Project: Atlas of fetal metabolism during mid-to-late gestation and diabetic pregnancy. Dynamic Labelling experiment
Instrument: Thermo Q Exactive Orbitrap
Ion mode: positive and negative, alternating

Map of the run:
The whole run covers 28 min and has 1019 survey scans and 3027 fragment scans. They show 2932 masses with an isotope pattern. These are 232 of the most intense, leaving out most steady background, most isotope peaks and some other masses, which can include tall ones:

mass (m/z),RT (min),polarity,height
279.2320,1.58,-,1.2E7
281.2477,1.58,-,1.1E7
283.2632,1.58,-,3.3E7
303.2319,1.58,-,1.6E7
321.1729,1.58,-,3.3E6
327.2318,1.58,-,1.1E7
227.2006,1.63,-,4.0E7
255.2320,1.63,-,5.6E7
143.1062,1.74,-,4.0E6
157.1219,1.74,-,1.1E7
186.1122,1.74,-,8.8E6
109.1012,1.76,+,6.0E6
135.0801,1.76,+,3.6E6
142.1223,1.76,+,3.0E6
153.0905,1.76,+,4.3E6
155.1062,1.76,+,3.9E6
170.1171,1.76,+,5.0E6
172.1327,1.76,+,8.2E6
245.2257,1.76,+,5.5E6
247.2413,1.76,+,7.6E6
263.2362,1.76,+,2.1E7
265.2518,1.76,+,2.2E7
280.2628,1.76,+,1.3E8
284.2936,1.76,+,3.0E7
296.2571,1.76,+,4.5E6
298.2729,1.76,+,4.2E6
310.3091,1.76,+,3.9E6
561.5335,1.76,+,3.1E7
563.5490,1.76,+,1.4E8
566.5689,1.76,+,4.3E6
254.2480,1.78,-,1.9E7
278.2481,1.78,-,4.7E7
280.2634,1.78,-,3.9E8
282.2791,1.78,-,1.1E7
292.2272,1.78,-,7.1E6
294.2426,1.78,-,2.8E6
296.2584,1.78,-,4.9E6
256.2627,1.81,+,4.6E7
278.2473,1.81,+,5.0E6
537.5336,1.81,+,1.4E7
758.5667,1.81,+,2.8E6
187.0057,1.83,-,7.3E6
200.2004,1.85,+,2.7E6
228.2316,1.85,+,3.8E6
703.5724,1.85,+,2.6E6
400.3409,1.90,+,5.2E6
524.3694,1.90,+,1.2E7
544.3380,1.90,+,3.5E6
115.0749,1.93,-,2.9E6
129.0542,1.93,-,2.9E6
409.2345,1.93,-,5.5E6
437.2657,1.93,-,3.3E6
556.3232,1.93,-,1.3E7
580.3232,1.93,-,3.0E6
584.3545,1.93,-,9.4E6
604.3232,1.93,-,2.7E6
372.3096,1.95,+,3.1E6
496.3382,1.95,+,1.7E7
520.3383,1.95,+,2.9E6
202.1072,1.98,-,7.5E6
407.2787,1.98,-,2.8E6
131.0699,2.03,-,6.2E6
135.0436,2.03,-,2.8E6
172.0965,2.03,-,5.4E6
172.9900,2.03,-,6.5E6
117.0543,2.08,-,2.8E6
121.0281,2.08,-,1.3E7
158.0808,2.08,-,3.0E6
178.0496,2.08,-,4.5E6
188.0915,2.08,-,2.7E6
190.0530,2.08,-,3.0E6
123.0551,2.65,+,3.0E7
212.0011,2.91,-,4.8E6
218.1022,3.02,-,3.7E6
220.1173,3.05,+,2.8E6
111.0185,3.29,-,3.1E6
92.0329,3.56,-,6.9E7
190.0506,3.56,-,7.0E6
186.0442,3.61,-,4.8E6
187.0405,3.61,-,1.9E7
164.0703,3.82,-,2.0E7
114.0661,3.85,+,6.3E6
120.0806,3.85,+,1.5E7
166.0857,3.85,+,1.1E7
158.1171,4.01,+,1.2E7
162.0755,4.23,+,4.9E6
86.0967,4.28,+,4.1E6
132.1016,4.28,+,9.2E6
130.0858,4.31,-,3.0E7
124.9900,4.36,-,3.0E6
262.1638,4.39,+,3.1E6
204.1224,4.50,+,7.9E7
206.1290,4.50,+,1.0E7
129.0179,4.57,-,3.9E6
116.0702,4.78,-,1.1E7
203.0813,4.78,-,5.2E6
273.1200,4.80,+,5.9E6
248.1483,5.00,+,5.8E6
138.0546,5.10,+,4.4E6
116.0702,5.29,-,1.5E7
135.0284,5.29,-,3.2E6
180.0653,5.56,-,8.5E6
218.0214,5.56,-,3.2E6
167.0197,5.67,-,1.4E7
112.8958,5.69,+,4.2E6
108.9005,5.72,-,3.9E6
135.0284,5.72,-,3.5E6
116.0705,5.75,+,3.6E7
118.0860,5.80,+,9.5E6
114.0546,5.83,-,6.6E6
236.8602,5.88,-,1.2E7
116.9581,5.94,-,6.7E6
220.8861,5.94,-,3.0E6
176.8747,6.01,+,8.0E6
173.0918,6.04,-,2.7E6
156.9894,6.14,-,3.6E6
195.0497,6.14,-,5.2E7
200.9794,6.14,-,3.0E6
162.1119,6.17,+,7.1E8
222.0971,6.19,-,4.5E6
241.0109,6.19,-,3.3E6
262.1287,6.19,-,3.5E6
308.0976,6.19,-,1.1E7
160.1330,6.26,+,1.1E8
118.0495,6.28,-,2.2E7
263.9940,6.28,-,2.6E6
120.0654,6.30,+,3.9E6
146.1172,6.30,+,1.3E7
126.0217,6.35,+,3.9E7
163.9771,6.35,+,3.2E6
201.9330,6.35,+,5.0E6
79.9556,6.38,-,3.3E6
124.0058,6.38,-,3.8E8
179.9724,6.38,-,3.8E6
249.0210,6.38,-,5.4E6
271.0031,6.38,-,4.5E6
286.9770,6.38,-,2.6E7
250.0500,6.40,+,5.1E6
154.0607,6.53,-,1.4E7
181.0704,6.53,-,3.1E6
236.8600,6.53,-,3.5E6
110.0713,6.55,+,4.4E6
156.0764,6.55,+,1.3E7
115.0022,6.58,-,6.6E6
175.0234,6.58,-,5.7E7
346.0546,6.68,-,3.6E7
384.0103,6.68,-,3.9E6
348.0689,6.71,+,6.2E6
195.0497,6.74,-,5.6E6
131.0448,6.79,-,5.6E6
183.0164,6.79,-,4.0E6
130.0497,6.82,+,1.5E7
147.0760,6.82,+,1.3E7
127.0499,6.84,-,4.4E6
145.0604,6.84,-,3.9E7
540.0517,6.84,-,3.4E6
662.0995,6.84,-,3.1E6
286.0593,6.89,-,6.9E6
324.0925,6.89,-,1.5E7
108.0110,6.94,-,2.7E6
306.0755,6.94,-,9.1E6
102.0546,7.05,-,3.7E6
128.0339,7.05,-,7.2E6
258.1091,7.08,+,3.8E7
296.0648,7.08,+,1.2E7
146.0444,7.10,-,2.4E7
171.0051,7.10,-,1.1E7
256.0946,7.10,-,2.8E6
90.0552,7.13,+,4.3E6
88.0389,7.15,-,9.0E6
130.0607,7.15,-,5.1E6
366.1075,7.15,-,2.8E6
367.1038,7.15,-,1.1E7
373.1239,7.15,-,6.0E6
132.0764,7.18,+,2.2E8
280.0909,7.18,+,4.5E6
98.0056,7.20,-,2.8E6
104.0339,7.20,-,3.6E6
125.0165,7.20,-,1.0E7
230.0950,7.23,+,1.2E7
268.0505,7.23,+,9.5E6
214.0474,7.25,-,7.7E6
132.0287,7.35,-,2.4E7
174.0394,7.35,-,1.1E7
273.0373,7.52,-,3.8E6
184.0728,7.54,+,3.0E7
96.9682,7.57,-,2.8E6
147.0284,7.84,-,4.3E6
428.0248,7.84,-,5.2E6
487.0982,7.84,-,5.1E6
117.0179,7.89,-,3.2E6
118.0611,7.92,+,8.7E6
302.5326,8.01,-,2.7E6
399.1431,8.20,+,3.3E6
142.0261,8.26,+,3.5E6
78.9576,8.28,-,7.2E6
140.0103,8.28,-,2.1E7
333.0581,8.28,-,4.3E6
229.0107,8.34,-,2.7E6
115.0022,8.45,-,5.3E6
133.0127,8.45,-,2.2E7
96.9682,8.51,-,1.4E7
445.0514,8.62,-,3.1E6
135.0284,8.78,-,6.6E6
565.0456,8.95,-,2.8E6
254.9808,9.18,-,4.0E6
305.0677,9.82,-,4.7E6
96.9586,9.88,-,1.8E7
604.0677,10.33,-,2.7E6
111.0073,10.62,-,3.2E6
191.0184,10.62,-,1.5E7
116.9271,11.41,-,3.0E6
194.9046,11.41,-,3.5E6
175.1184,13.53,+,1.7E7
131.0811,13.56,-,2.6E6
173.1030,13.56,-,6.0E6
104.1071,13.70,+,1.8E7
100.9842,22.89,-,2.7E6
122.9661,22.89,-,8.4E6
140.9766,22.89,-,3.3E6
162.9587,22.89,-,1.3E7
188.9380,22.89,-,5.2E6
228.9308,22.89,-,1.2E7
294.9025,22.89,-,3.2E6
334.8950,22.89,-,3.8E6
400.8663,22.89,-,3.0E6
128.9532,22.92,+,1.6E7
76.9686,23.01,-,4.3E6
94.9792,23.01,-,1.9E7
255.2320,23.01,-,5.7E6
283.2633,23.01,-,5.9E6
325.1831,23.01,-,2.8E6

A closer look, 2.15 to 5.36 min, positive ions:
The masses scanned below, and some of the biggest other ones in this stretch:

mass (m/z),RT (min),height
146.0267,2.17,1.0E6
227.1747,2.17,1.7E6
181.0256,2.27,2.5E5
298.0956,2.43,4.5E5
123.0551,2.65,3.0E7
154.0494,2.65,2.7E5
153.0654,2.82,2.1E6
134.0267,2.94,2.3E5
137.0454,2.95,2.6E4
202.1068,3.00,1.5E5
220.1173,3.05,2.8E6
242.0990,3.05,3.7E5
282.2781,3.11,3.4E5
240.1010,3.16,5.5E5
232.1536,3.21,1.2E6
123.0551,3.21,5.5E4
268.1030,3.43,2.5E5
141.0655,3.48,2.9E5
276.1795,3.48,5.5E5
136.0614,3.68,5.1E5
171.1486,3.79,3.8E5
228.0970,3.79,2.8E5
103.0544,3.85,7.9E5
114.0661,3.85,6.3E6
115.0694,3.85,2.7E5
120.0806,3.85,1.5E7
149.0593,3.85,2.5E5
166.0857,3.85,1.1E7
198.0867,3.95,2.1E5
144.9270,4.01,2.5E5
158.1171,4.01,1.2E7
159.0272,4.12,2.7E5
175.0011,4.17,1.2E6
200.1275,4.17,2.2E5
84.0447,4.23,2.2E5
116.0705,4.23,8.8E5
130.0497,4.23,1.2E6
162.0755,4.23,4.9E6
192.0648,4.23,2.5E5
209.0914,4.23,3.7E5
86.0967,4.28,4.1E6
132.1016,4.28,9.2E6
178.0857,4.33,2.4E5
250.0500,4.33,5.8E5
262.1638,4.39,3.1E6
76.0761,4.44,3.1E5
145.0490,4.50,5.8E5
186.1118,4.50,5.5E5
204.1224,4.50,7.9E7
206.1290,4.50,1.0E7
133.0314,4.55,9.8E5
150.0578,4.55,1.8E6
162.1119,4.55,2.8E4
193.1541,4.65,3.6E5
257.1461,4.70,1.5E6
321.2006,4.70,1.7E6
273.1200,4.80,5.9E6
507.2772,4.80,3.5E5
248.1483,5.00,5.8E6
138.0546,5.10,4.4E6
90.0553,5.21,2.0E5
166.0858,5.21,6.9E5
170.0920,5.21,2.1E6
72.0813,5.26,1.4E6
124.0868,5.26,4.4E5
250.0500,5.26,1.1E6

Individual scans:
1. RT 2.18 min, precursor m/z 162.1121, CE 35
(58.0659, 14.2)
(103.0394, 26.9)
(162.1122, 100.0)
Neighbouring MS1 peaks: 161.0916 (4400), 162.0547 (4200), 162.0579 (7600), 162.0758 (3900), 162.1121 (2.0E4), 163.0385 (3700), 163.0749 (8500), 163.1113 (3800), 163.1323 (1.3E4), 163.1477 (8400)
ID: Ion formula C7H16NO3+; adduct and structure open. This scan alone may not settle the call. Confidence 0.98.
Peak assignments: 58.0659 = C3H8N+ (C4H8O3 lost); 103.0394 = C4H7O3+ (C3H9N lost); 162.1122 = precursor

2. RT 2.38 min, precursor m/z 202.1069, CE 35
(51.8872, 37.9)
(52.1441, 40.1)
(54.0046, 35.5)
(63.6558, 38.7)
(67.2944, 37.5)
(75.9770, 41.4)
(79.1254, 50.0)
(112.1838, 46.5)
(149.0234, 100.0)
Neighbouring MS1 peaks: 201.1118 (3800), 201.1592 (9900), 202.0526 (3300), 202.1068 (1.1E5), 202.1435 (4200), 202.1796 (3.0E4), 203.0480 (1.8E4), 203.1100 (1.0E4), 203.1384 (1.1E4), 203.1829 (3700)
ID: Ion formula probably C9H16NO4+. This scan alone may not settle the call. Some main peaks are unassigned, so the spectrum may be mixed.

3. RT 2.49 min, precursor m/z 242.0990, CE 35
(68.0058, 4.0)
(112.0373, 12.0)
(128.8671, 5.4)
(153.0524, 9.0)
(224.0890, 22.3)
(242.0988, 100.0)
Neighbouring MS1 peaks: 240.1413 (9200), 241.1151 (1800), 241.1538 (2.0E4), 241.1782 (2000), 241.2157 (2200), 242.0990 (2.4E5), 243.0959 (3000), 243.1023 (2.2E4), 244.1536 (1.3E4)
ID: Tentatively pantothenic acid, CC(C)(CO)C(O)C(=O)NCCC(=O)O (C9H17NO5, [M+Na]+). Confidence 0.58.
Chance of each structure for C9H17NO5 [M+Na]+: pantothenic acid, CC(C)(CO)C(O)C(=O)NCCC(=O)O (58%); none of these (42%)
Peak assignments: 112.0373 = C3H7NNaO2+ (C6H10O3 lost); 153.0524 = C6H10NaO3+ (C3H7NO2 lost); 224.0890 = C9H15NNaO4+ (H2O lost); 242.0988 = precursor

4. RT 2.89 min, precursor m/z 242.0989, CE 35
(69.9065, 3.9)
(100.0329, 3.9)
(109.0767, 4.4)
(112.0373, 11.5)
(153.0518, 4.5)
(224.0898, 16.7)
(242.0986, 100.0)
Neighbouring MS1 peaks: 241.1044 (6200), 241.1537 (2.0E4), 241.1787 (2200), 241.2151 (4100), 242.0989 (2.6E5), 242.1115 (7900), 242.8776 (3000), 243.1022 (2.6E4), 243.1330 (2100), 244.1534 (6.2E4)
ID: [M+Na]+ of C9H17NO5, probably pantothenic acid, CC(C)(CO)C(O)C(=O)NCCC(=O)O. Confidence 0.82.
Chance of each structure for C9H17NO5 [M+Na]+: pantothenic acid, CC(C)(CO)C(O)C(=O)NCCC(=O)O (82%); none of these (18%)
Peak assignments: 112.0373 = C3H7NNaO2+ (C6H10O3 lost); 153.0518 = C6H10NaO3+ (C3H7NO2 lost); 224.0898 = C9H15NNaO4+ (H2O lost); 242.0986 = precursor

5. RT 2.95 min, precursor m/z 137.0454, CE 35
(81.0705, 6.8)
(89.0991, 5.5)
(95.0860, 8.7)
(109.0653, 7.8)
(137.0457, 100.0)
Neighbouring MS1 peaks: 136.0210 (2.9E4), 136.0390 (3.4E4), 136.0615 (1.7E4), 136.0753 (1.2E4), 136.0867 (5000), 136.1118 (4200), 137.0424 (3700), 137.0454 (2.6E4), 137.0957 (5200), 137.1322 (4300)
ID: Ion formula probably C5H5N4O+.

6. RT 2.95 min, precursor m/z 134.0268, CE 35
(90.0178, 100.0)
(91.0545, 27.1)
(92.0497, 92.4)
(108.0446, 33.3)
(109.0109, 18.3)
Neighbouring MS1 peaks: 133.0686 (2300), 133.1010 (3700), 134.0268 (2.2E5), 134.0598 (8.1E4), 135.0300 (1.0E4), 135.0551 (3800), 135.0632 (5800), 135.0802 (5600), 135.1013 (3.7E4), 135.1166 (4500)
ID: Ion formula probably C4H8NO2S+. This scan alone may not settle the call. Some main peaks are unassigned, so the spectrum may be mixed.

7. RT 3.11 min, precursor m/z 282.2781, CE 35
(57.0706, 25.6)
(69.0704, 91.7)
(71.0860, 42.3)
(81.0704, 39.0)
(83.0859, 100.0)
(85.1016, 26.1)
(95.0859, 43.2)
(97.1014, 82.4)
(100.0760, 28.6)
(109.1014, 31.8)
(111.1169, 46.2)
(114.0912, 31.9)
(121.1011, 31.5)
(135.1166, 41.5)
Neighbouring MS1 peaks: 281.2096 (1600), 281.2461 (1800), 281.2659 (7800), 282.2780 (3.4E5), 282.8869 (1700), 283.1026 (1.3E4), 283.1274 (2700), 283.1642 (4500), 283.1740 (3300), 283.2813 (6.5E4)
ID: Ion C18H36NO+, likely [M+H]+ of C18H35NO; structure open. Confidence 0.73. Likely class: Fatty Acyls.
Peak assignments: 57.0706 = C4H9+; 69.0704 = C5H9+; 71.0860 = C5H11+; 81.0704 = C6H9+; 83.0859 = C6H11+ (C12H25NO lost); 85.1016 = C6H13+ (C12H23NO lost); 95.0859 = C7H11+ (C11H25NO lost); 97.1014 = C7H13+ (C11H23NO lost); 100.0760 = C5H10NO+ (C13H26 lost); 109.1014 = C8H13+ (C10H23NO lost); 111.1169 = C8H15+ (C10H21NO lost); 114.0912 = C6H12NO+ (C12H24 lost); 121.1011 = C9H13+; 135.1166 = C10H15+

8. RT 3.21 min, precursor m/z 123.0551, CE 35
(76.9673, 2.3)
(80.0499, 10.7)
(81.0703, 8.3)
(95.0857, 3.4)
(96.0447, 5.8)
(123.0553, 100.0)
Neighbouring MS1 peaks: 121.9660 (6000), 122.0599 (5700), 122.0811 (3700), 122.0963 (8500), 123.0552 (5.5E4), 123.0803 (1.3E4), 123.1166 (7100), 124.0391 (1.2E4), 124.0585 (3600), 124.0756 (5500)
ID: [M+H]+ of C6H6N2O; a weak lead is Nicotinamide, NC(=O)c1cccnc1 or something close to it. Confidence 0.63.
Chance of each structure for C6H6N2O [M+H]+: Nicotinamide, NC(=O)c1cccnc1 (34%); Isonicotinamide, NC(=O)c1ccncc1 (18%); none of these (48%)
Peak assignments: 80.0499 = C5H6N+ (HNCO lost); 96.0447 = C5H6NO+ (HCN lost); 123.0553 = precursor

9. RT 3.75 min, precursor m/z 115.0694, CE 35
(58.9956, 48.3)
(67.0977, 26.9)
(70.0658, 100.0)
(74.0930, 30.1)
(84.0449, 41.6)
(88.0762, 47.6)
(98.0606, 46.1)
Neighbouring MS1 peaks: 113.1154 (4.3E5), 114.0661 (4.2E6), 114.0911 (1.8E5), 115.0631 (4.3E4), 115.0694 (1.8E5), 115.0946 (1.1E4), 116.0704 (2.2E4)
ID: Ion formula probably C4H8N3O+. The selected precursor is its M+1 isotope peak.

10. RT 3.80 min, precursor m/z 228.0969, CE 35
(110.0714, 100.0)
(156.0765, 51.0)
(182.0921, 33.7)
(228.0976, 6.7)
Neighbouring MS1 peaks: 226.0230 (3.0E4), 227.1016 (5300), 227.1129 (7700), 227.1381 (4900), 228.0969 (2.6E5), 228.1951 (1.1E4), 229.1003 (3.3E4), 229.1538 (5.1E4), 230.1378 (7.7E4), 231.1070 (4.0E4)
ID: Likely 2-(1-carboxyethylamino)-3-(1H-imidazol-5-yl)propanoic acid, CC(NC(Cc1cnc[nH]1)C(=O)O)C(=O)O or a close isomer (C9H13N3O4, [M+H]+). Confidence 0.81. Likely class: Carboxylic acids and derivatives.
Peak assignments: 110.0714 = C5H8N3+ (C4H6O4 lost); 156.0765 = C6H10N3O2+ (C3H4O2 lost); 182.0921 = C8H12N3O2+ (CH2O2 lost); 228.0976 = precursor

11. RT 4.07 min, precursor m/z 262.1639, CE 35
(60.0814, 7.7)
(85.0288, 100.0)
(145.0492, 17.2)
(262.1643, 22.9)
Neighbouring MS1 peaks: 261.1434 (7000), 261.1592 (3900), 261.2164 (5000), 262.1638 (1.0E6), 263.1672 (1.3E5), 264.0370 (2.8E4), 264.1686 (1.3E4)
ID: Lipid: CAR 5:0;O (C12H23NO5, [M+H]+).
Peak assignments: 60.0814 = C3H10N+; 85.0288 = C4H5O2+ (C8H19NO3 lost); 145.0492 = C6H9O4+ (C6H15NO lost); 262.1643 = precursor

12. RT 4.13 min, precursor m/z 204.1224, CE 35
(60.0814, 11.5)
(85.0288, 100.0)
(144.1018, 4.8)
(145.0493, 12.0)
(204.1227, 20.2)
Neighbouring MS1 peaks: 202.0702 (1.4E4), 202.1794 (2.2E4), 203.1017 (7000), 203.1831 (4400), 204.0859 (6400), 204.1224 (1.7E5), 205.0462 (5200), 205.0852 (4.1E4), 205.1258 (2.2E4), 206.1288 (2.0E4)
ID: Ion formula C9H18NO4+; adduct and structure open. Confidence 1.00. Likely class: Carboxylic acids and derivatives.
Peak assignments: 60.0814 = C3H10N+ (C6H8O4 lost); 85.0288 = C4H5O2+ (C5H13NO2 lost); 144.1018 = C7H14NO2+ (C2H4O2 lost); 145.0493 = C6H9O4+ (C3H9N lost); 204.1227 = precursor

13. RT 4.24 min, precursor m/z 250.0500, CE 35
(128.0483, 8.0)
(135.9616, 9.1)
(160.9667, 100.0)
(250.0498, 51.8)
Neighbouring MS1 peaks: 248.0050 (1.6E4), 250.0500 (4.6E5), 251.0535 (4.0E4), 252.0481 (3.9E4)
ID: Ion formula C7H17KNO4S+; adduct and structure open. This ion alone may not settle the call. Confidence 0.98.
Peak assignments: 135.9616 = C4H3KNS+; 160.9667 = C3H6KO3S+ (C4H11NO lost); 250.0498 = precursor

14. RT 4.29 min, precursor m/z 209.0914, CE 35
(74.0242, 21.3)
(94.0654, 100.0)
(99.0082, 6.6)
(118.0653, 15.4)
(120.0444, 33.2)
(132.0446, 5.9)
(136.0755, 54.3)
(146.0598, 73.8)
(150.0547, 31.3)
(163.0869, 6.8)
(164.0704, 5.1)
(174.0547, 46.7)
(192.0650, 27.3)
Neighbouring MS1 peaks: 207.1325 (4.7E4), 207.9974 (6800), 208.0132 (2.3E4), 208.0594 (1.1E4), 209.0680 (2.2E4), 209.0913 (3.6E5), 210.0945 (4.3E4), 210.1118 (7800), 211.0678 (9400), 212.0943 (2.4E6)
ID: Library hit: Kynurenine; C10H12N2O3; [M+H]+; Nc1ccccc1C(=O)CC(N)C(=O)O.
Peak assignments: 74.0242 = C2H4NO2+ (C8H9NO lost); 94.0654 = C6H8N+ (*c1ccccc1N); 99.0082 = C4H3O3+ (C6H10N2 lost); 118.0653 = C8H8N+ (C2H5NO3 lost); 120.0444 = C7H6NO+ (*C(=O)c1ccccc1N); 132.0446 = C8H6NO+ (C2H7NO2 lost); 136.0755 = C8H10NO+ (*CC(=O)c1ccccc1N); 146.0598 = C9H8NO+ (CH5NO2 lost); 150.0547 = C8H8NO2+ (C2H5NO lost); 163.0869 = C9H11N2O+ (CH2O2 lost); 164.0704 = C9H10NO2+ (CH3NO lost); 174.0547 = C10H8NO2+ (H2O + NH3 lost); 192.0650 = C10H10NO3+ (NH3 lost)

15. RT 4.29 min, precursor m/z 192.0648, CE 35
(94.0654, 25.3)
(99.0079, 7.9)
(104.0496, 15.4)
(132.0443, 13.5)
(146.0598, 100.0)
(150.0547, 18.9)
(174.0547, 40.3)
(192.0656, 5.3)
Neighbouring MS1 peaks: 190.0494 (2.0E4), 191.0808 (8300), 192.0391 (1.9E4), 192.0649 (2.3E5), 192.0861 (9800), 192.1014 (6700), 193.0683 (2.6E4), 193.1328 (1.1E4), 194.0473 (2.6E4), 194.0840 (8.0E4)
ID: Elutes with scan 14, and the two masses fit one molecule, C10H12N2O3, as [M+H]+ there and [M+H-NH3]+ here. The ion is then C10H10NO3+.
Peak assignments: 94.0654 = C6H8N+ (C4H2O3 lost); 99.0079 = C4H3O3+ (C6H7N lost); 104.0496 = C7H6N+ (C3H4O3 lost); 132.0443 = C8H6NO+ (C2H4O2 lost); 146.0598 = C9H8NO+ (CH2O2 lost); 150.0547 = C8H8NO2+ (C2H2O lost); 174.0547 = C10H8NO2+ (H2O lost); 192.0656 = precursor

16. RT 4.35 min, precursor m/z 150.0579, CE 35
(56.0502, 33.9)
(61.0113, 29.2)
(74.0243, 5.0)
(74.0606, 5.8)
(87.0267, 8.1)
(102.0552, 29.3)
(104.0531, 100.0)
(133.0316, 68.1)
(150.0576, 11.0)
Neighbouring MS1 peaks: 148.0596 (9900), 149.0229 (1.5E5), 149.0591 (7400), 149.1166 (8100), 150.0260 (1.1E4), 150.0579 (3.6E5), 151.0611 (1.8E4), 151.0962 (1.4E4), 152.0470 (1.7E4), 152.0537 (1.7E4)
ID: Neutral formula C5H11NO2S ([M+H]+); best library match Methionine, SMILES CSCCC(N)C(=O)O. Class: Organic acids and derivatives / Carboxylic acids and derivatives.
Peak assignments: 56.0502 = C3H6N+ (C2H6O2S lost); 61.0113 = C2H5S+ (C3H7NO2 lost); 74.0243 = C2H4NO2+ (C3H8S lost); 74.0606 = C3H8NO+ (C2H4OS lost); 87.0267 = C4H7S+ (CH5NO2 lost); 102.0552 = C4H8NO2+ (CH4S lost); 104.0531 = C4H10NS+ (CH2O2 lost); 133.0316 = C5H9O2S+ (NH3 lost); 150.0576 = precursor

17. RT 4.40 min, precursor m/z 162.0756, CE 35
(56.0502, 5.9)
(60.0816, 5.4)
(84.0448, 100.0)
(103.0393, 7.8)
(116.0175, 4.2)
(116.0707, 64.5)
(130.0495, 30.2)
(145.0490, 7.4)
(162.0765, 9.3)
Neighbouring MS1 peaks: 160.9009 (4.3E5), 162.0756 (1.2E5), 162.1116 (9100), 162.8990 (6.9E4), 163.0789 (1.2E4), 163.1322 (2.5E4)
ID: Level 2: Glutamic acid gamma methyl ester | C6H11NO4 | [M+H]+ | COC(=O)CCC(N)C(=O)O.
Peak assignments: 56.0502 = C3H6N+ (C3H6O4 lost); 84.0448 = C4H6NO+ (C2H6O3 lost); 103.0393 = C4H7O3+ (C2H5NO lost); 116.0707 = C5H10NO2+ (CH2O2 lost); 130.0495 = C5H8NO3+ (CH4O lost); 145.0490 = C6H9O4+ (NH3 lost); 162.0765 = precursor

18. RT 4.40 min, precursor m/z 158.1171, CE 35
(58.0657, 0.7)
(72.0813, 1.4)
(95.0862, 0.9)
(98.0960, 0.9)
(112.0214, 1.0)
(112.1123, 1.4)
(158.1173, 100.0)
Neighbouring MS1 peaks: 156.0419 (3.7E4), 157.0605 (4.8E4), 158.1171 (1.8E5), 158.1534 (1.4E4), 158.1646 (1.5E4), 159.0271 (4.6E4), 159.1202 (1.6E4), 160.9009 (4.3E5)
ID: Ion formula C8H16NO2+; adduct and structure open. Confidence 0.97.
Peak assignments: 58.0657 = C3H8N+ (C5H8O2 lost); 72.0813 = C4H10N+ (C4H6O2 lost); 95.0862 = C7H11+ (CH5NO2 lost); 98.0960 = C6H12N+ (C2H4O2 lost); 112.1123 = C7H14N+ (CH2O2 lost); 158.1173 = precursor

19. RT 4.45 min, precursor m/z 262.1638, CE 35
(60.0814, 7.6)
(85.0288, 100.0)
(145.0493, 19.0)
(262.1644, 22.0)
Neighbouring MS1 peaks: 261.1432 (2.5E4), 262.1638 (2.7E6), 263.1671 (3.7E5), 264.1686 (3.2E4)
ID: [M+H]+ of CAR 5:0;O, C12H23NO5 (rule-based lipid annotation).
Peak assignments: 60.0814 = C3H10N+; 85.0288 = C4H5O2+ (C8H19NO3 lost); 145.0493 = C6H9O4+ (C6H15NO lost); 262.1644 = precursor

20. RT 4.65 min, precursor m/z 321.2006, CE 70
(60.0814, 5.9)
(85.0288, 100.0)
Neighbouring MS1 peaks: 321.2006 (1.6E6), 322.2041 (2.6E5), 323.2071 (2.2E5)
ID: Formula only (level 4): C14H28N2O6, [M+H]+.
Peak assignments: 60.0814 = C3H10N+; 85.0288 = C4H5O2+

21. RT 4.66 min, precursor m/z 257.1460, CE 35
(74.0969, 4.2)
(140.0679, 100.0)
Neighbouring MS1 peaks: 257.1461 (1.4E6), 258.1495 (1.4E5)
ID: Ion formula C10H22N2NaO4+; adduct and structure open. Confidence 0.96. Likely class: Carboxylic acids and derivatives.
Peak assignments: 74.0969 = C4H12N+ (C6H10NNaO4 lost); 140.0679 = C5H11NNaO2+ (C5H11NO2 lost)

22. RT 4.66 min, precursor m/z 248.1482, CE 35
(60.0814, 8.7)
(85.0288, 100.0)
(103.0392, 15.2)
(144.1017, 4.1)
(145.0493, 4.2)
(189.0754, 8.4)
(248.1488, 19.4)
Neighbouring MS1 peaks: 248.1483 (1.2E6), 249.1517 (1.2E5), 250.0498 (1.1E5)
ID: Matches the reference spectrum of CAR 4:0;O: C11H21NO5, ion [M+H]+. Class: acylcarnitine.
Peak assignments: 60.0814 = C3H10N+ (C8H12O5 lost); 85.0288 = C4H5O2+ (C7H17NO3 lost); 103.0392 = C4H7O3+ (C7H15NO2 lost); 144.1017 = C7H14NO2+ (C4H8O3 lost); 189.0754 = C8H13O5+ (C3H9N lost); 248.1488 = precursor

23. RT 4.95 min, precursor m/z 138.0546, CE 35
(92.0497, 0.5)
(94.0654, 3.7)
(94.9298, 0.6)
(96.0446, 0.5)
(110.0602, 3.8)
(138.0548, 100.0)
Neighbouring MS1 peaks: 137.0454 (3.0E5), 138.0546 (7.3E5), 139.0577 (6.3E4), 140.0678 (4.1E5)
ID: Ion formula C7H8NO2+; adduct and structure open. Confidence 1.00.
Peak assignments: 92.0497 = C6H6N+ (CH2O2 lost); 94.0654 = C6H8N+ (CO2 lost); 96.0446 = C5H6NO+ (C2H2O lost); 110.0602 = C6H8NO+ (CO lost); 138.0548 = precursor

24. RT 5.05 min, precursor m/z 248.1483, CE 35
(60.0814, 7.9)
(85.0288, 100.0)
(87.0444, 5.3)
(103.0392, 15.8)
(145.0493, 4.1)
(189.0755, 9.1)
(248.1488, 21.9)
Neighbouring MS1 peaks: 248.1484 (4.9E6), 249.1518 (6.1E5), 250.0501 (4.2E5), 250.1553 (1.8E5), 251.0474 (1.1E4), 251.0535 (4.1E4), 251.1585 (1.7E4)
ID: CAR 4:0;O, C11H21NO5, [M+H]+ (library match). Only the carbons, unsaturation and extra oxygens of the chain are known. Compound class: acylcarnitine.
Peak assignments: 60.0814 = C3H10N+ (C8H12O5 lost); 85.0288 = C4H5O2+ (C7H17NO3 lost); 103.0392 = C4H7O3+ (C7H15NO2 lost); 189.0755 = C8H13O5+ (C3H9N lost); 248.1488 = precursor

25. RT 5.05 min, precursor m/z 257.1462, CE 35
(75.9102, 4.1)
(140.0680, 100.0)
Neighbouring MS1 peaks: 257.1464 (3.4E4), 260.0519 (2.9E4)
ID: Ion formula C10H22N2NaO4+; adduct and structure open. This ion alone may not settle the call. Confidence 0.92.
Peak assignments: 140.0680 = C5H11NNaO2+ (C5H11NO2 lost)

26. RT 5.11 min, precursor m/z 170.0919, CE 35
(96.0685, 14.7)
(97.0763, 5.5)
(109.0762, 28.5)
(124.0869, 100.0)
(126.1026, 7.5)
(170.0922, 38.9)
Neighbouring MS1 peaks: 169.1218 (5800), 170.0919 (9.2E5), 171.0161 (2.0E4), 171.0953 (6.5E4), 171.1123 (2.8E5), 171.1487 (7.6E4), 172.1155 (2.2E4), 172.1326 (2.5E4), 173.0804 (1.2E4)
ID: Ion C7H12N3O2+, likely [M+H]+ of C7H11N3O2; structure open. Confidence 0.99. Likely class: Carboxylic acids and derivatives.
Chance of each structure for C7H11N3O2 [M+H]+: 3-methylhistidine, Cn1cncc1CC(N)C(=O)O (39%); 1-Methyl-L-histidine, Cn1cnc(CC(N)C(=O)O)c1 (19%); none of these (42%)
Peak assignments: 97.0763 = C5H9N2+ (C2H3NO2 lost); 109.0762 = C6H9N2+ (CH3NO2 lost); 124.0869 = C6H10N3+ (CH2O2 lost); 126.1026 = C6H12N3+ (CO2 lost); 170.0922 = precursor

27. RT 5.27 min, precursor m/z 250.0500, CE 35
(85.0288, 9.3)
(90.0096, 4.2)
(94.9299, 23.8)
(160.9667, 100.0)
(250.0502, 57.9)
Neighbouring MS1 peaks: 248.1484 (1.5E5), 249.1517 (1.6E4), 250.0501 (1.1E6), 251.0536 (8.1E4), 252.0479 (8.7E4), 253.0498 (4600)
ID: Ion formula C7H17KNO4S+; adduct and structure open. This ion alone may not settle the call. Confidence 0.98.
Peak assignments: 85.0288 = C4H5O2+; 160.9667 = C3H6KO3S+ (C4H11NO lost); 250.0502 = precursor

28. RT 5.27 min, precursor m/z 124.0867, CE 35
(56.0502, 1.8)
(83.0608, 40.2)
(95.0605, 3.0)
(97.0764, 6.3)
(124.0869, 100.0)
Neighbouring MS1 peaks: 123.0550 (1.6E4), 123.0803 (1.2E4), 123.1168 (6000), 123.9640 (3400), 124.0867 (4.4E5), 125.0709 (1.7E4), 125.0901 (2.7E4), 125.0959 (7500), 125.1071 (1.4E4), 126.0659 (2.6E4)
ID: Comes out with scan 26, which has this ion among its fragments, so it may be a piece formed before the scan. Without that clue: Ion formula C6H10N3+; adduct and structure open. Confidence 1.00.
Peak assignments: 56.0502 = C3H6N+ (C3H4N2 lost); 83.0608 = C4H7N2+ (C2H3N lost); 95.0605 = C5H7N2+ (CH3N lost); 97.0764 = C5H9N2+ (HCN lost); 124.0869 = precursor

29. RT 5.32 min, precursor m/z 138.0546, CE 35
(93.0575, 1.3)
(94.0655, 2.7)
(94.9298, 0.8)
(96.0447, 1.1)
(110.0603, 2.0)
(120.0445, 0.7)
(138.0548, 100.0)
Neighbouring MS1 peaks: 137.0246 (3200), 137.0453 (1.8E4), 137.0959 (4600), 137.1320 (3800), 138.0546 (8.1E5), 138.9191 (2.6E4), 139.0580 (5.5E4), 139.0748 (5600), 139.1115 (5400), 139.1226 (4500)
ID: Ion formula C7H8NO2+; adduct and structure open. Confidence 1.00. Likely class: Pyridines and derivatives.
Peak assignments: 93.0575 = C6H7N+•; 94.0655 = C6H8N+ (CO2 lost); 96.0447 = C5H6NO+ (C2H2O lost); 110.0603 = C6H8NO+ (CO lost); 120.0445 = C7H6NO+ (H2O lost); 138.0548 = precursor

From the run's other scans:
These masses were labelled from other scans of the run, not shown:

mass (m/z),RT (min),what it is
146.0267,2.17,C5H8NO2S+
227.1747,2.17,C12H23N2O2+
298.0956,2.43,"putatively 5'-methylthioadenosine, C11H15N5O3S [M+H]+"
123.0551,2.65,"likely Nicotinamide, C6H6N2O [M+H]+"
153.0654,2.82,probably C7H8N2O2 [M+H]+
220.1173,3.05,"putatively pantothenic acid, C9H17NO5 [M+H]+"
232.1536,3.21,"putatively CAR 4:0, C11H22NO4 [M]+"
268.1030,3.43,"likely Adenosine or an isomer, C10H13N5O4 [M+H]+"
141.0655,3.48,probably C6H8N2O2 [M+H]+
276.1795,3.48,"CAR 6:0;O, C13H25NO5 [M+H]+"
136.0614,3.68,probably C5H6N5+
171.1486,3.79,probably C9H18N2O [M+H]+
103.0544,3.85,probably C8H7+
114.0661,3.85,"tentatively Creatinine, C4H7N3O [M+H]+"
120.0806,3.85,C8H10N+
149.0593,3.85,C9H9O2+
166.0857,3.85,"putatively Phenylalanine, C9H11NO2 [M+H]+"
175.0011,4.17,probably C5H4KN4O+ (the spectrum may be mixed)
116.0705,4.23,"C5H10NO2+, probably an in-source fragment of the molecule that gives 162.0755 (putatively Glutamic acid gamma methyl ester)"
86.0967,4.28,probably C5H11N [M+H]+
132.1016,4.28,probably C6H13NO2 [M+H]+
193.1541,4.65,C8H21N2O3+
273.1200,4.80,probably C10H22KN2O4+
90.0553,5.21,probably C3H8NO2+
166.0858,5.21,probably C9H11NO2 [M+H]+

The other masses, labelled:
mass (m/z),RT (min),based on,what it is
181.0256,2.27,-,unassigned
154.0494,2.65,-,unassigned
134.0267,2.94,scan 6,tentatively C4H8NO2S+ (the spectrum may be mixed)
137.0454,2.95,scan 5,tentatively C5H5N4O+
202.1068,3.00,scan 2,tentatively C9H16NO4+ (the spectrum may be mixed)
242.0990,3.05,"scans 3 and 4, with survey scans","probably an isotope peak of 240.1010, and not the ion that its scan alone suggests"
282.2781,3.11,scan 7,probably C18H35NO [M+H]+
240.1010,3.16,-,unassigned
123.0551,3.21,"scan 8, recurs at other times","tentatively Nicotinamide or an isomer, C6H6N2O [M+H]+ (perhaps background, or a peak's tail)"
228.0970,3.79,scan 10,"likely 2-(1-carboxyethylamino)-3-(1H-imidazol-5-yl)propanoic acid or an isomer, C9H13N3O4 [M+H]+"
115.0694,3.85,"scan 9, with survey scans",probably an isotope peak of 114.0661
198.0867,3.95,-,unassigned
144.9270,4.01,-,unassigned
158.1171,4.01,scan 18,C8H16NO2+
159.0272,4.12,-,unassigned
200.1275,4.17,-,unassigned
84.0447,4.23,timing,probably an in-source fragment of the molecule that gives 162.0755 (putatively Glutamic acid gamma methyl ester)
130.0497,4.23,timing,probably an in-source fragment of the molecule that gives 162.0755 (putatively Glutamic acid gamma methyl ester)
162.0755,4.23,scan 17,"putatively Glutamic acid gamma methyl ester, C6H11NO4 [M+H]+"
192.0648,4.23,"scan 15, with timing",probably [M+H-NH3]+ of the molecule that gives 209.0914 (putatively Kynurenine)
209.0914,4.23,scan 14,"putatively Kynurenine, C10H12N2O3 [M+H]+"
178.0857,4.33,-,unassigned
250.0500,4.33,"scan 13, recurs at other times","probably C7H17KNO4S+ (perhaps background, or a peak's tail)"
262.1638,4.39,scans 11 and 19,"CAR 5:0;O, C12H23NO5 [M+H]+"
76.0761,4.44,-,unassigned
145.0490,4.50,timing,probably an in-source fragment of the molecule that gives 204.1224 (C9H18NO4+)
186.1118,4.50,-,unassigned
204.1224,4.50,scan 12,C9H18NO4+
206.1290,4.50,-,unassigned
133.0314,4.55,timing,probably [M+H-NH3]+ of the molecule that gives 150.0578 (putatively Methionine)
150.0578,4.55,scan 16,"putatively Methionine, C5H11NO2S [M+H]+"
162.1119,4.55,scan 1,probably C7H16NO3+
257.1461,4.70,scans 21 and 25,C10H22N2NaO4+
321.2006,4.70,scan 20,probably C14H28N2O6 [M+H]+
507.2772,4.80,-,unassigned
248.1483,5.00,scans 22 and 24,"putatively CAR 4:0;O, C11H21NO5 [M+H]+"
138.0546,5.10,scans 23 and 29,C7H8NO2+
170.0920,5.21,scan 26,probably C7H11N3O2 [M+H]+
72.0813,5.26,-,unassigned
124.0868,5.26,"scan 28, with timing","C6H10N3+, probably an in-source fragment of the molecule that gives 170.0920 (C7H11N3O2)"
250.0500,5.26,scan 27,probably C7H17KNO4S+

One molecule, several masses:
- At 4.23 min, 4 masses probably come from one molecule, putatively Glutamic acid gamma methyl ester (C6H11NO4): 162.0755 [M+H]+, 84.0447 fragment, 116.0705 fragment and 130.0497 fragment.
- At 4.23 min, 2 masses probably come from one molecule, putatively Kynurenine (C10H12N2O3): 209.0914 [M+H]+ and 192.0648 [M+H-NH3]+.
- At 4.55 min, 2 masses probably come from one molecule, putatively Methionine (C5H11NO2S): 150.0578 [M+H]+ and 133.0314 [M+H-NH3]+.
- At 5.21 min, 2 masses probably come from one molecule, C7H11N3O2: 170.0920 [M+H]+ and 124.0868 fragment.